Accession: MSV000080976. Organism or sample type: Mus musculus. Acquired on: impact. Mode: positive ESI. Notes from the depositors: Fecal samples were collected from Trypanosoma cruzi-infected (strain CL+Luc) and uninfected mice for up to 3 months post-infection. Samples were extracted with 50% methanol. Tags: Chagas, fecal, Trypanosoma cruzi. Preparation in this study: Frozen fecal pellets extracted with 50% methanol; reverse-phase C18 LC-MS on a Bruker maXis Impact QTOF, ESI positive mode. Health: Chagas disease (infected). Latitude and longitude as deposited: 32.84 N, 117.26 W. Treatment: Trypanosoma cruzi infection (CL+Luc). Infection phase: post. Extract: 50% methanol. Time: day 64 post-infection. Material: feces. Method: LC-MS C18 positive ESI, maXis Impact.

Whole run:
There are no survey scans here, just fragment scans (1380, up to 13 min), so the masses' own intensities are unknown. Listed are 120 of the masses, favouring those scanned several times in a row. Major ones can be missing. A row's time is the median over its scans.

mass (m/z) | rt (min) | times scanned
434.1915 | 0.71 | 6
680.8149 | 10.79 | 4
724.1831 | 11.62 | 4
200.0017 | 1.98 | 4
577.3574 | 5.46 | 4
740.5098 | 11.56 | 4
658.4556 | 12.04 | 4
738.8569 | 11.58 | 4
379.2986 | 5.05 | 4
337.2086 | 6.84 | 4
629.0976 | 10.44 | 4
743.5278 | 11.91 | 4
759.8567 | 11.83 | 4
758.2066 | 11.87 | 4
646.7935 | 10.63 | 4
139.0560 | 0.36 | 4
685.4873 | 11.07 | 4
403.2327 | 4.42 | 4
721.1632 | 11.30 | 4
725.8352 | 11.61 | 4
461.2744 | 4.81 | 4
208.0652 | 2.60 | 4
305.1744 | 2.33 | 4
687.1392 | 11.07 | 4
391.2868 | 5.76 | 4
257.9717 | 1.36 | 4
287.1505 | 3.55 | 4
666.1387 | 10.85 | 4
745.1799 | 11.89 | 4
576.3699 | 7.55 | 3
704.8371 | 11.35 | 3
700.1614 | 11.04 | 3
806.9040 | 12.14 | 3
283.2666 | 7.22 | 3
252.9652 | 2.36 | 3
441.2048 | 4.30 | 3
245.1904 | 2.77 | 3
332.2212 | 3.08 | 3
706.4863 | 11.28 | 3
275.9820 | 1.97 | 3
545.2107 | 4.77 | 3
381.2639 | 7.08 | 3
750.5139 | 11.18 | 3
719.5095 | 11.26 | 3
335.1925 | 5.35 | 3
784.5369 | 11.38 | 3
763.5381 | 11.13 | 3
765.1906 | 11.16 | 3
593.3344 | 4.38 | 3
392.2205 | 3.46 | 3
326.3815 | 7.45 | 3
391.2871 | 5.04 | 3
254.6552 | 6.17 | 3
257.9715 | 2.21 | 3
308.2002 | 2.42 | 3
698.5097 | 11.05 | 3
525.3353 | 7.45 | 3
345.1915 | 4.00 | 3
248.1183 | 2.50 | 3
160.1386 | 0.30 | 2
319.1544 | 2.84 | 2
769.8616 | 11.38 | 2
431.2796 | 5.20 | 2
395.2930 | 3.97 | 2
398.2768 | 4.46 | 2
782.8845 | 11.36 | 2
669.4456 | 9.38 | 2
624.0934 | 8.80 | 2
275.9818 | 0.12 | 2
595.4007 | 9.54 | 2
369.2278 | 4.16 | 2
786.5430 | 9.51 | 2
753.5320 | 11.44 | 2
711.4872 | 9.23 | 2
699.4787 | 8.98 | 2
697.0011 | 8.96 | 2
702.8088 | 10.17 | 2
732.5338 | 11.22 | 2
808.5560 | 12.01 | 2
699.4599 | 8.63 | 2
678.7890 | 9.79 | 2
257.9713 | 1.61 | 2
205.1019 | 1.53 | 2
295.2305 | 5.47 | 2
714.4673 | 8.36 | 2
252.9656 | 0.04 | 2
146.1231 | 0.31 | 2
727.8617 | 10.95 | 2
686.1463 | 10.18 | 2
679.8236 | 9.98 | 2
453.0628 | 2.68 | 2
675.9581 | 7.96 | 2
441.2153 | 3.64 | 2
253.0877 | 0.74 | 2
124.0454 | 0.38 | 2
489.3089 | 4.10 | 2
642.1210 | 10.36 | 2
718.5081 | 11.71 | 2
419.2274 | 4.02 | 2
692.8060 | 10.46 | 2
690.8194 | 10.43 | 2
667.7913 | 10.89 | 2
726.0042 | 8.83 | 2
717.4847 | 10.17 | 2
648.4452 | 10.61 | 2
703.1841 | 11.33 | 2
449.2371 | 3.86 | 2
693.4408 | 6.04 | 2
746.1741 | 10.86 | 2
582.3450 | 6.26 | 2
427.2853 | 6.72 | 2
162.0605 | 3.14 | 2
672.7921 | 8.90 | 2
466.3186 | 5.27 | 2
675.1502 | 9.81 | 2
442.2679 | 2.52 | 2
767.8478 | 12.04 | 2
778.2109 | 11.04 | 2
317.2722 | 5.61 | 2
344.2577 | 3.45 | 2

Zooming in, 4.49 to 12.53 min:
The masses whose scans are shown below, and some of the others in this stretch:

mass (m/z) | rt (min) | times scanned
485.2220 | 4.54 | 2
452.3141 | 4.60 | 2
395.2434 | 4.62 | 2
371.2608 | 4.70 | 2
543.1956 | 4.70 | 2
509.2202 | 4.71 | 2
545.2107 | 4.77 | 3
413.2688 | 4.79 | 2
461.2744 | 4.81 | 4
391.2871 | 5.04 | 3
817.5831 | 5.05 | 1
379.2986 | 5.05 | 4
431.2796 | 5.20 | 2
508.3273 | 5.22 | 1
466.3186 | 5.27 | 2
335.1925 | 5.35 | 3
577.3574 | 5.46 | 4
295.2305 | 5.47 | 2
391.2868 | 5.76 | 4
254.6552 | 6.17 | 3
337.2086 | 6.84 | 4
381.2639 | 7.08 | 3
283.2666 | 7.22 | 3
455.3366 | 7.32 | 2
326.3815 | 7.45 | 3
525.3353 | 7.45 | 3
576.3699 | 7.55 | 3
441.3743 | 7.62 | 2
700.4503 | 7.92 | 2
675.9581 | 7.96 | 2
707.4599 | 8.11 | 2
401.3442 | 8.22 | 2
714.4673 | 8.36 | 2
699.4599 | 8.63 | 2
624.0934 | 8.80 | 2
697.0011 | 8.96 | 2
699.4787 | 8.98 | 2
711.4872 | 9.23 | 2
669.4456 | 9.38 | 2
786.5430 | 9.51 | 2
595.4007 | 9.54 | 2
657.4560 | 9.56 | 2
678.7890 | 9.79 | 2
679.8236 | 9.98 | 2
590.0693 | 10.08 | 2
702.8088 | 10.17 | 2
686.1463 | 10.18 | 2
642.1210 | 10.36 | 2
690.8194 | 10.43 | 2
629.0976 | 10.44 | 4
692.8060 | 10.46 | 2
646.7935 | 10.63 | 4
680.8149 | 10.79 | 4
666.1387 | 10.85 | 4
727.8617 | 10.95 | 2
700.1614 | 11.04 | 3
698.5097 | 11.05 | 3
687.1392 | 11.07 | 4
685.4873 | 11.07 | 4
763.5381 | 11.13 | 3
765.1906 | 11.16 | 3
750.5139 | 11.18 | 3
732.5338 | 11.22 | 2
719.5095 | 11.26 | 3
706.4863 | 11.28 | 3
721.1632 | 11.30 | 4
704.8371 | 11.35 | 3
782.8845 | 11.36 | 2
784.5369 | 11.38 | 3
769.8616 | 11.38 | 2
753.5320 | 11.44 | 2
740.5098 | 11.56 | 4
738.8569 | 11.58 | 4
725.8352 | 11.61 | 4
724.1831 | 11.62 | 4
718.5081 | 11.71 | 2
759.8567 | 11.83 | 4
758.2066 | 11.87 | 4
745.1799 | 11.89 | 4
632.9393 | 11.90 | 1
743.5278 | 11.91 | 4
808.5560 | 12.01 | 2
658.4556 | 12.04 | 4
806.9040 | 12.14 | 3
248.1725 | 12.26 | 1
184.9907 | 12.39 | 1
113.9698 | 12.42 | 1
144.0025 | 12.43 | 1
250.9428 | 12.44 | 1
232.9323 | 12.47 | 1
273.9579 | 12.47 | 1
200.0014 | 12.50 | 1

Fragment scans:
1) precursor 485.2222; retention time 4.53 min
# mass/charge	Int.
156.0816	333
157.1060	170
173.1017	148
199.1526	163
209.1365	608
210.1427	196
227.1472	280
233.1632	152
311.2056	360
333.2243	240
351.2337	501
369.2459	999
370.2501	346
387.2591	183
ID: Composition C24H37O8S+; not identified further. Estimated probability 0.95. Likely class: Steroids and steroid derivatives. A better scan would help confirm this.
Assigned peaks:
157.1060 = C9H17S+
173.1017 = C9H17OS+
199.1526 = C12H23S+
209.1365 = C13H21S+
227.1472 = C13H23OS+
333.2243 = C21H33OS+ (C3H4O7 lost)
369.2459 = C21H37O3S+ (C3O5 lost)

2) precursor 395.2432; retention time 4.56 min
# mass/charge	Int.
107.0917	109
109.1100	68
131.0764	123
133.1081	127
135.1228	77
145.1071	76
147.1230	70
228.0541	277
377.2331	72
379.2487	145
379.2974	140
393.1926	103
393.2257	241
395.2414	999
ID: Ion formula probably C20H36NaO6+. A better scan would help confirm this.

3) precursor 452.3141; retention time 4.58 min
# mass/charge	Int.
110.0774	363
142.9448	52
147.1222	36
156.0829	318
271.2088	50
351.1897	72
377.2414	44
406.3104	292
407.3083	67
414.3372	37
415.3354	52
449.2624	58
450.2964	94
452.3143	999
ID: Composition C24H42N3O5+; not identified further. A better scan would help confirm this.

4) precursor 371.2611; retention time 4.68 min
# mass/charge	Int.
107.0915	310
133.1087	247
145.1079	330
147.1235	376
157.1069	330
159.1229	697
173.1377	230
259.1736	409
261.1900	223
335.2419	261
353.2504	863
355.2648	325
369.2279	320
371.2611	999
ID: Composition C24H35O3+; not identified further. Much of the strong signal is not assigned to this ion.

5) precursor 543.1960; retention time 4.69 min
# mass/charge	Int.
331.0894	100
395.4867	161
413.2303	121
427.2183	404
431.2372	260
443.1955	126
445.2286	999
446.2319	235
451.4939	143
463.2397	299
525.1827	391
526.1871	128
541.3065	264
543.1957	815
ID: Mass differences fit H2O to 525.1827, SO3 to 463.2397. Ranked ion formulas (unconfirmed): C23H35N4O7S2+, score 0.10.

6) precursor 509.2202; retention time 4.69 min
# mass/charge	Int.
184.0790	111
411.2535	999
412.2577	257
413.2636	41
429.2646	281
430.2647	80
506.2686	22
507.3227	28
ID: C24H38NaO8S+; most likely C24H38O8S as [M+Na]+. No structure assigned. Estimated probability 0.98. Likely class: Steroids and steroid derivatives.
Possible structures for C24H38O8S [M+Na]+ (probability):
CC(CCC(=O)O)C1CCC2C3C(O)CC4CC(OS(=O)(=O)O)CCC4(C)C3CC(=O)C12C (in silico), p=0.13
CC(CCC(=O)O)C1CCC2C3C(OS(=O)(=O)O)CC4CC(=O)CCC4(C)C3CC(O)C12C, p=0.13
CC(CCC(=O)O)C1CCC2C3C(=O)CC4CC(O)CCC4(C)C3CC(OS(=O)(=O)O)C12C (in silico), p=0.03
none of these, p=0.71
Assigned peaks:
411.2535 = C24H36NaO4+ (H2O4S lost)
429.2646 = C24H38NaO5+ (SO3 lost)

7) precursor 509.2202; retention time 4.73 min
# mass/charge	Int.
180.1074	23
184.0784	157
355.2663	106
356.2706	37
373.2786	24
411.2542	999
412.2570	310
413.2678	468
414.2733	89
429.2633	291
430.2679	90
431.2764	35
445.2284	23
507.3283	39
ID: C24H38NaO8S+; most likely C24H38O8S as [M+Na]+. No structure assigned. A better scan would help confirm this. Estimated probability 0.75.
Assigned peaks:
355.2663 = C22H36NaO2+ (C2H2O6S lost)
411.2542 = C24H36NaO4+ (H2O4S lost)
413.2678 = C24H38NaO4+ (O4S lost)
429.2633 = C24H38NaO5+ (SO3 lost)

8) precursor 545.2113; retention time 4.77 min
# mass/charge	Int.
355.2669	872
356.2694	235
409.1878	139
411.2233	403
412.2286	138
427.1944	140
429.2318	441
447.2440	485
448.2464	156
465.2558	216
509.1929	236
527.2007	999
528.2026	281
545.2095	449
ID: Mass differences fit H2O to 527.2007, 2 H2O to 509.1929, SO3 to 465.2558.

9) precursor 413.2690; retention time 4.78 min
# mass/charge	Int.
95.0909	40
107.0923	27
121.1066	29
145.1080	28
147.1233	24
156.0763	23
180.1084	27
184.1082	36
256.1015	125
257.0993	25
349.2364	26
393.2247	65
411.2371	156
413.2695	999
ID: Ion formula probably C24H38NaO4+. A better scan would help confirm this.

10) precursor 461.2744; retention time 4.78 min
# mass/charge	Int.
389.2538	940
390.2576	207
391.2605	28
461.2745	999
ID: C21H42NaO9+; most likely C21H42O9 as [M+Na]+. No structure assigned. Estimated probability 0.78.
Possible structures for C21H42O9 [M+Na]+ (probability):
CC(O)COC(C)COC(C)COC(C)COC(C)COC(C)COCCC(=O)O, p=0.24
CC(O)COC(C)COC(C)COC(C)COC(C)COC(C)COC(C)C(=O)O (in silico), p=0.11
none of these, p=0.65

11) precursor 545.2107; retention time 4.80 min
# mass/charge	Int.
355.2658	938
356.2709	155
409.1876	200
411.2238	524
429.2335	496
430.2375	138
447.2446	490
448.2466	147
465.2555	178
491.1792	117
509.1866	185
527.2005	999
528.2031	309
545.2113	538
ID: Mass differences fit H2O to 527.2005, 2 H2O to 509.1866, 3 H2O to 491.1792, SO3 to 465.2555. Ranked ion formulas (unconfirmed): C25H39O9P2+, score 0.22.

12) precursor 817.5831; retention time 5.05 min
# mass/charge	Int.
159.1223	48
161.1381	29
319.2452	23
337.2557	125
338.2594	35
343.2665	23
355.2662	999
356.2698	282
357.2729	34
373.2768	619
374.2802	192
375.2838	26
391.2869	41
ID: Ion formula probably C48H81O10+. Estimated probability 0.72.
Assigned peaks:
337.2557 = C24H33O+
355.2662 = C24H35O2+
373.2768 = C24H37O3+
391.2869 = C24H39O4+

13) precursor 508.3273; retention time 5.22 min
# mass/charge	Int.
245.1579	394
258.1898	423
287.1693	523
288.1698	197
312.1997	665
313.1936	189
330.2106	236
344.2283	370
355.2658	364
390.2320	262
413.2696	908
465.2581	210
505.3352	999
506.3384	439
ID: Ion formula probably C28H46NO7+. This spectrum alone may not be enough to confirm it. Much of the strong signal is not assigned to this ion.

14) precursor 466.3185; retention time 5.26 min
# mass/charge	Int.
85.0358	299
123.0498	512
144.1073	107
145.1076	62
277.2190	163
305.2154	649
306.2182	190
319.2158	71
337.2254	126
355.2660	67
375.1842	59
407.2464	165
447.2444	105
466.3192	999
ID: C26H44NO6+; most likely C26H43NO6 as [M+H]+. No structure assigned. Estimated probability 0.90.
Possible structures for C26H43NO6 [M+H]+ (probability):
C[N+](C)(C)CC(CC(=O)[O-])OC(=O)CCCCCCCCCCCCc1cc(O)cc(O)c1 (in silico), p=0.18
none of these, p=0.82
Assigned peaks:
277.2190 = C18H29O2+ (C8H15NO4 lost)
305.2154 = C19H29O3+ (C7H15NO3 lost)
355.2660 = C24H35O2+
407.2464 = C23H35O6+ (C3H9N lost)
466.3192 = precursor

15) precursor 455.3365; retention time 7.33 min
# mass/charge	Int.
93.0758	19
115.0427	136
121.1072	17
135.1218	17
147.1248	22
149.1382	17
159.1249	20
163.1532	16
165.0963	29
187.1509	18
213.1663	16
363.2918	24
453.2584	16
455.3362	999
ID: Ion formula probably C24H48NaO6+. A better scan would help confirm this.

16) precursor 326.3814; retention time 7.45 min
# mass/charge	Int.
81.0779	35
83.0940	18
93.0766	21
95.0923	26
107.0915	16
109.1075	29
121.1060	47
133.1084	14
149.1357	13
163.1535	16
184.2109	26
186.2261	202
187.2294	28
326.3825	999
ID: Ion formula probably C22H48N+. A better scan would help confirm this.

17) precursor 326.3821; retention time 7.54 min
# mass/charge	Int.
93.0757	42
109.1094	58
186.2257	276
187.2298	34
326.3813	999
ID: [M]+ of C22H48N; a weak lead is Didecyl-dimethylammonium, CCCCCCCCCC[N+](C)(C)CCCCCCCCCC or something close to it.

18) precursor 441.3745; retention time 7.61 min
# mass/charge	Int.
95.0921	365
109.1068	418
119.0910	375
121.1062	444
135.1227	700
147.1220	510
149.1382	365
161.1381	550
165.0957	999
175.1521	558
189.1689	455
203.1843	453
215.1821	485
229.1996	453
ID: Composition C30H49O2+; not identified further. A better scan would help confirm this. Much of the strong signal is not assigned to this ion.

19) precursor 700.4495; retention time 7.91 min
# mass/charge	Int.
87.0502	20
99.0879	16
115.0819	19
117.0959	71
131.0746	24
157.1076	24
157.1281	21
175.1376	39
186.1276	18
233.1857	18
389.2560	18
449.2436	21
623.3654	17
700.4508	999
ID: Unknown.

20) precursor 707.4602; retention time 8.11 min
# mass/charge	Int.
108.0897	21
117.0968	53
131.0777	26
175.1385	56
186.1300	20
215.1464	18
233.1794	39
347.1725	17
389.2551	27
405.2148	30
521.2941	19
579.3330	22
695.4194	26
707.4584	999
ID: Ion formula probably C34H68NaO13+. A better scan would help confirm this.

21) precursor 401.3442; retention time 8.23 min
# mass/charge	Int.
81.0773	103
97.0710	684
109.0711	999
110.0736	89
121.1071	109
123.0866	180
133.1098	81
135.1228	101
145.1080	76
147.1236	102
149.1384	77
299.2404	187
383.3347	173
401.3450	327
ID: C27H45O2+; most likely C27H44O2 as [M+H]+. No structure assigned. Much of the strong signal is not assigned to this ion.

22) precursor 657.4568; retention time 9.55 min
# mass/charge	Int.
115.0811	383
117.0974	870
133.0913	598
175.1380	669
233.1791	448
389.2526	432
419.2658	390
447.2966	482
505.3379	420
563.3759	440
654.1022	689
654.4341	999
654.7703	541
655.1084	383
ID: Ion formula probably C34H66NaO10+. This spectrum alone may not be enough to confirm it. Much of the strong signal is not assigned to this ion.

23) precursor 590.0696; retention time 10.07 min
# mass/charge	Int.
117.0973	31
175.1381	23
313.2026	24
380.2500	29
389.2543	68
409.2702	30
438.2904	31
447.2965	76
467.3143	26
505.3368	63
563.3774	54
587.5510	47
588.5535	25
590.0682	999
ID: Likely inorganic or metal-containing ion. A better scan would help confirm this. Estimated probability 0.78.

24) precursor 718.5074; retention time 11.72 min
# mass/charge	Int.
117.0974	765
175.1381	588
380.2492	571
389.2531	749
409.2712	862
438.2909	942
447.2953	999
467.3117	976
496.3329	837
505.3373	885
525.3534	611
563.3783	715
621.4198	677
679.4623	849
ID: Ranked ion formulas (unconfirmed): C38H73NO9P+, score 0.10.

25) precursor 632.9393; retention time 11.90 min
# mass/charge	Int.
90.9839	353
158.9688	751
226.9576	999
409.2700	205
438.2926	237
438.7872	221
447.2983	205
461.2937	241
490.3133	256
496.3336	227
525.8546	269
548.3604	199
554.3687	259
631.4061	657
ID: Likely inorganic or metal-containing ion. A better scan would help confirm this. Estimated probability 0.76.

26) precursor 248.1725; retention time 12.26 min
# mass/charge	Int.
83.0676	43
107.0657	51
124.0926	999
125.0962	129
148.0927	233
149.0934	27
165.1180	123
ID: Ion formula probably C12H19N6+. The selected precursor is its M+1 isotope peak.

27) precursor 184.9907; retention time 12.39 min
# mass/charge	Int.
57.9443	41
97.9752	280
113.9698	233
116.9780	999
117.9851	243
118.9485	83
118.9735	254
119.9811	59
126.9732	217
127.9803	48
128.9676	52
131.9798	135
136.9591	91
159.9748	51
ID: Likely inorganic or metal-containing ion. Estimated probability 0.80.

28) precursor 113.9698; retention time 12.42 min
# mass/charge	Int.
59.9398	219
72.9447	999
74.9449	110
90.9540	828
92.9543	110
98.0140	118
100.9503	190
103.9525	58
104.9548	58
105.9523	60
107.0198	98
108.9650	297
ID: Likely inorganic or metal-containing ion. Estimated probability 0.80.

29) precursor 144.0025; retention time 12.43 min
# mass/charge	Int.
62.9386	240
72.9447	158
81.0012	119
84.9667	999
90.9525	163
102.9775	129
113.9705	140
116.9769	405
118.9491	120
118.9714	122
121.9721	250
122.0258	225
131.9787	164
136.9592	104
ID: Likely inorganic or metal-containing ion. Estimated probability 0.80.

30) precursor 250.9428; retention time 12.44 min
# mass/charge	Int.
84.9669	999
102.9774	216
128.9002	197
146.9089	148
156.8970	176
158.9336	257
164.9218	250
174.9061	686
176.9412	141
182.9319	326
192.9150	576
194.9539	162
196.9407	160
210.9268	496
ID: Likely inorganic or metal-containing ion. Estimated probability 0.80.

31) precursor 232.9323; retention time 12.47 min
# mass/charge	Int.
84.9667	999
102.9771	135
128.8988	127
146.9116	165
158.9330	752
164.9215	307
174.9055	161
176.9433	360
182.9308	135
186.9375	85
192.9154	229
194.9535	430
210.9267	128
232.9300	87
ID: Likely inorganic or metal-containing ion. Estimated probability 0.80.

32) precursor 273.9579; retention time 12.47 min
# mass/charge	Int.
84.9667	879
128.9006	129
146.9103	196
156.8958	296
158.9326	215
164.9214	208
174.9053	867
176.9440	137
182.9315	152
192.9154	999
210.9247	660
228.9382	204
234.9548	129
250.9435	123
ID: Likely inorganic or metal-containing ion. Estimated probability 0.80.

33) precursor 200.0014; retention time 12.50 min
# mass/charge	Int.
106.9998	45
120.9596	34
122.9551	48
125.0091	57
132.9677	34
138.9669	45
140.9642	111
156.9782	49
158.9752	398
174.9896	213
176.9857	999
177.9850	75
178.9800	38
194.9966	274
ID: Likely inorganic or metal-containing ion. Estimated probability 0.80.

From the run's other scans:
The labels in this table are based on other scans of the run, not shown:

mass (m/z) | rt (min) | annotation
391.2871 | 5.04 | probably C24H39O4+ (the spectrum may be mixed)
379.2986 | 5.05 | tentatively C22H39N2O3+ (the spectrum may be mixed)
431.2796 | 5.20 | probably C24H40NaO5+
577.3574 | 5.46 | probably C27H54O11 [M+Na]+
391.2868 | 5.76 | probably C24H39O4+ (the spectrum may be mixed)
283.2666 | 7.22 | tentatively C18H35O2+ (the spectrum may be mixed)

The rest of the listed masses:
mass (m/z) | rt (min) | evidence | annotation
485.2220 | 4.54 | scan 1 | probably C24H37O8S+
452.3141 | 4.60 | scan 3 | probably C24H42N3O5+
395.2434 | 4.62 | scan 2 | tentatively C20H36NaO6+
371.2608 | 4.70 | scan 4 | probably C24H35O3+ (the spectrum may be mixed)
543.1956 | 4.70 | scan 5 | not assigned
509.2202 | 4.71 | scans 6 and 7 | probably C24H38O8S [M+Na]+
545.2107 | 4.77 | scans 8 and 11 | not assigned
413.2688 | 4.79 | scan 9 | tentatively C24H38NaO4+
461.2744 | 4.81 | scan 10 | probably C21H42O9 [M+Na]+
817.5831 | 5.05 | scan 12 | tentatively C48H81O10+
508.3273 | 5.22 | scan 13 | tentatively C28H46NO7+ (the spectrum may be mixed)
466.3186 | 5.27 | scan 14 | probably C26H43NO6 [M+H]+
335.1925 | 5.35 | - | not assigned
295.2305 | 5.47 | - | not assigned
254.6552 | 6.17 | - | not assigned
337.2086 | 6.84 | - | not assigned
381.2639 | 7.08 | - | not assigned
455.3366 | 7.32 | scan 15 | tentatively C24H48NaO6+
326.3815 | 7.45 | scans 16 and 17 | tentatively Didecyl-dimethylammonium or an isomer, C22H48N [M]+, usually a lab contaminant
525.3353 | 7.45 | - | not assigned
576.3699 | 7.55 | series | probably an ethoxylated polymer, in a series with steps of C2H4O
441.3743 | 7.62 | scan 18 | probably C30H49O2+ (the spectrum may be mixed)
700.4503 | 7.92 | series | probably an ethoxylated polymer, in a series with steps of C2H4O
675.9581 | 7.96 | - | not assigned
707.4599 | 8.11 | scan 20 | tentatively C34H68NaO13+, in a PEG-type series, so probably a contaminant
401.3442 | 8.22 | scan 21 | probably C27H44O2 [M+H]+ (the spectrum may be mixed)
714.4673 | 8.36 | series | probably an ethoxylated polymer, in a series with steps of C2H4O
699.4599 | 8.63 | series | probably an ethoxylated polymer, in a series with steps of C2H4O
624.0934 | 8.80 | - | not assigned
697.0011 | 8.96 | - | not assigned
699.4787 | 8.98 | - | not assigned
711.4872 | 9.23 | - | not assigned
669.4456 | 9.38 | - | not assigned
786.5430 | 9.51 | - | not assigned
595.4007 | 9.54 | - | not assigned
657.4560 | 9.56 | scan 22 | tentatively C34H66NaO10+ (the spectrum may be mixed), in a PEG-type series, so probably a contaminant
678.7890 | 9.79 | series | probably an ethoxylated polymer, in a series with steps of C2H4O
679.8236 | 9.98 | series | probably an ethoxylated polymer, in a series with steps of C2H4O
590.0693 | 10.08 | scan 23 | probably an inorganic or metal-containing ion
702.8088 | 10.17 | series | probably an ethoxylated polymer, in a series with steps of C2H4O
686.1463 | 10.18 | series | probably an ethoxylated polymer, in a series with steps of C2H4O
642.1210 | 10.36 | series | probably an ethoxylated polymer, in a series with steps of C2H4O
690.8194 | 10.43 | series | probably an ethoxylated polymer, in a series with steps of C2H4O
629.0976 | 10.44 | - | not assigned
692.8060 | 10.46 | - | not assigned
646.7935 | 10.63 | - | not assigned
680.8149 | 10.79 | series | probably an ethoxylated polymer, in a series with steps of C2H4O
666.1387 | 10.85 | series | probably an ethoxylated polymer, in a series with steps of C2H4O
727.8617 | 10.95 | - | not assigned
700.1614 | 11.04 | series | probably an ethoxylated polymer, in a series with steps of C2H4O
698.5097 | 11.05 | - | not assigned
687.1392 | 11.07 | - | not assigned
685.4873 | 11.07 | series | probably an ethoxylated polymer, in a series with steps of C2H4O
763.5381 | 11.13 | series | probably an ethoxylated polymer, in a series with steps of C2H4O
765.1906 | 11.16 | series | probably an ethoxylated polymer, in a series with steps of C2H4O
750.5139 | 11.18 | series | probably an ethoxylated polymer, in a series with steps of C2H4O
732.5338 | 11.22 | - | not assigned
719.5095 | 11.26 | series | probably an ethoxylated polymer, in a series with steps of C2H4O
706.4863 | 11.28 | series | probably an ethoxylated polymer, in a series with steps of C2H4O
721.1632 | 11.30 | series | probably an ethoxylated polymer, in a series with steps of C2H4O
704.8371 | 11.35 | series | probably an ethoxylated polymer, in a series with steps of C2H4O
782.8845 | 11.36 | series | probably an ethoxylated polymer, in a series with steps of C2H4O
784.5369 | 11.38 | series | probably an ethoxylated polymer, in a series with steps of C2H4O
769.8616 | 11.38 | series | probably an ethoxylated polymer, in a series with steps of C2H4O
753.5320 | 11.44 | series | probably an ethoxylated polymer, in a series with steps of C2H4O
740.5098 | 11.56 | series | probably an ethoxylated polymer, in a series with steps of C2H4O
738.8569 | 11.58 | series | probably an ethoxylated polymer, in a series with steps of C2H4O
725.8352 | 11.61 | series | probably an ethoxylated polymer, in a series with steps of C2H4O
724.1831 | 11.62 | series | probably an ethoxylated polymer, in a series with steps of C2H4O
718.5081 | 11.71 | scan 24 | not assigned
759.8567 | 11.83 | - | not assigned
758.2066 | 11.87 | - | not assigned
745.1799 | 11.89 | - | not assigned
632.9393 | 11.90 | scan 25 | probably an inorganic or metal-containing ion
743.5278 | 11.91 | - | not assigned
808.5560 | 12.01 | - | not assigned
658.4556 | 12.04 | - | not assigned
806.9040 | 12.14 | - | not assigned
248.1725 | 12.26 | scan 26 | perhaps an isotope peak of C12H19N6+
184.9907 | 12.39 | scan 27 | probably an inorganic or metal-containing ion
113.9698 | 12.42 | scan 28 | probably an inorganic or metal-containing ion
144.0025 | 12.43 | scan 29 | probably an inorganic or metal-containing ion
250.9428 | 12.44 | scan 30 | probably an inorganic or metal-containing ion
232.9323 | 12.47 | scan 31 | probably an inorganic or metal-containing ion
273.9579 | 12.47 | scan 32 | probably an inorganic or metal-containing ion
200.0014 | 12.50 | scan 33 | probably an inorganic or metal-containing ion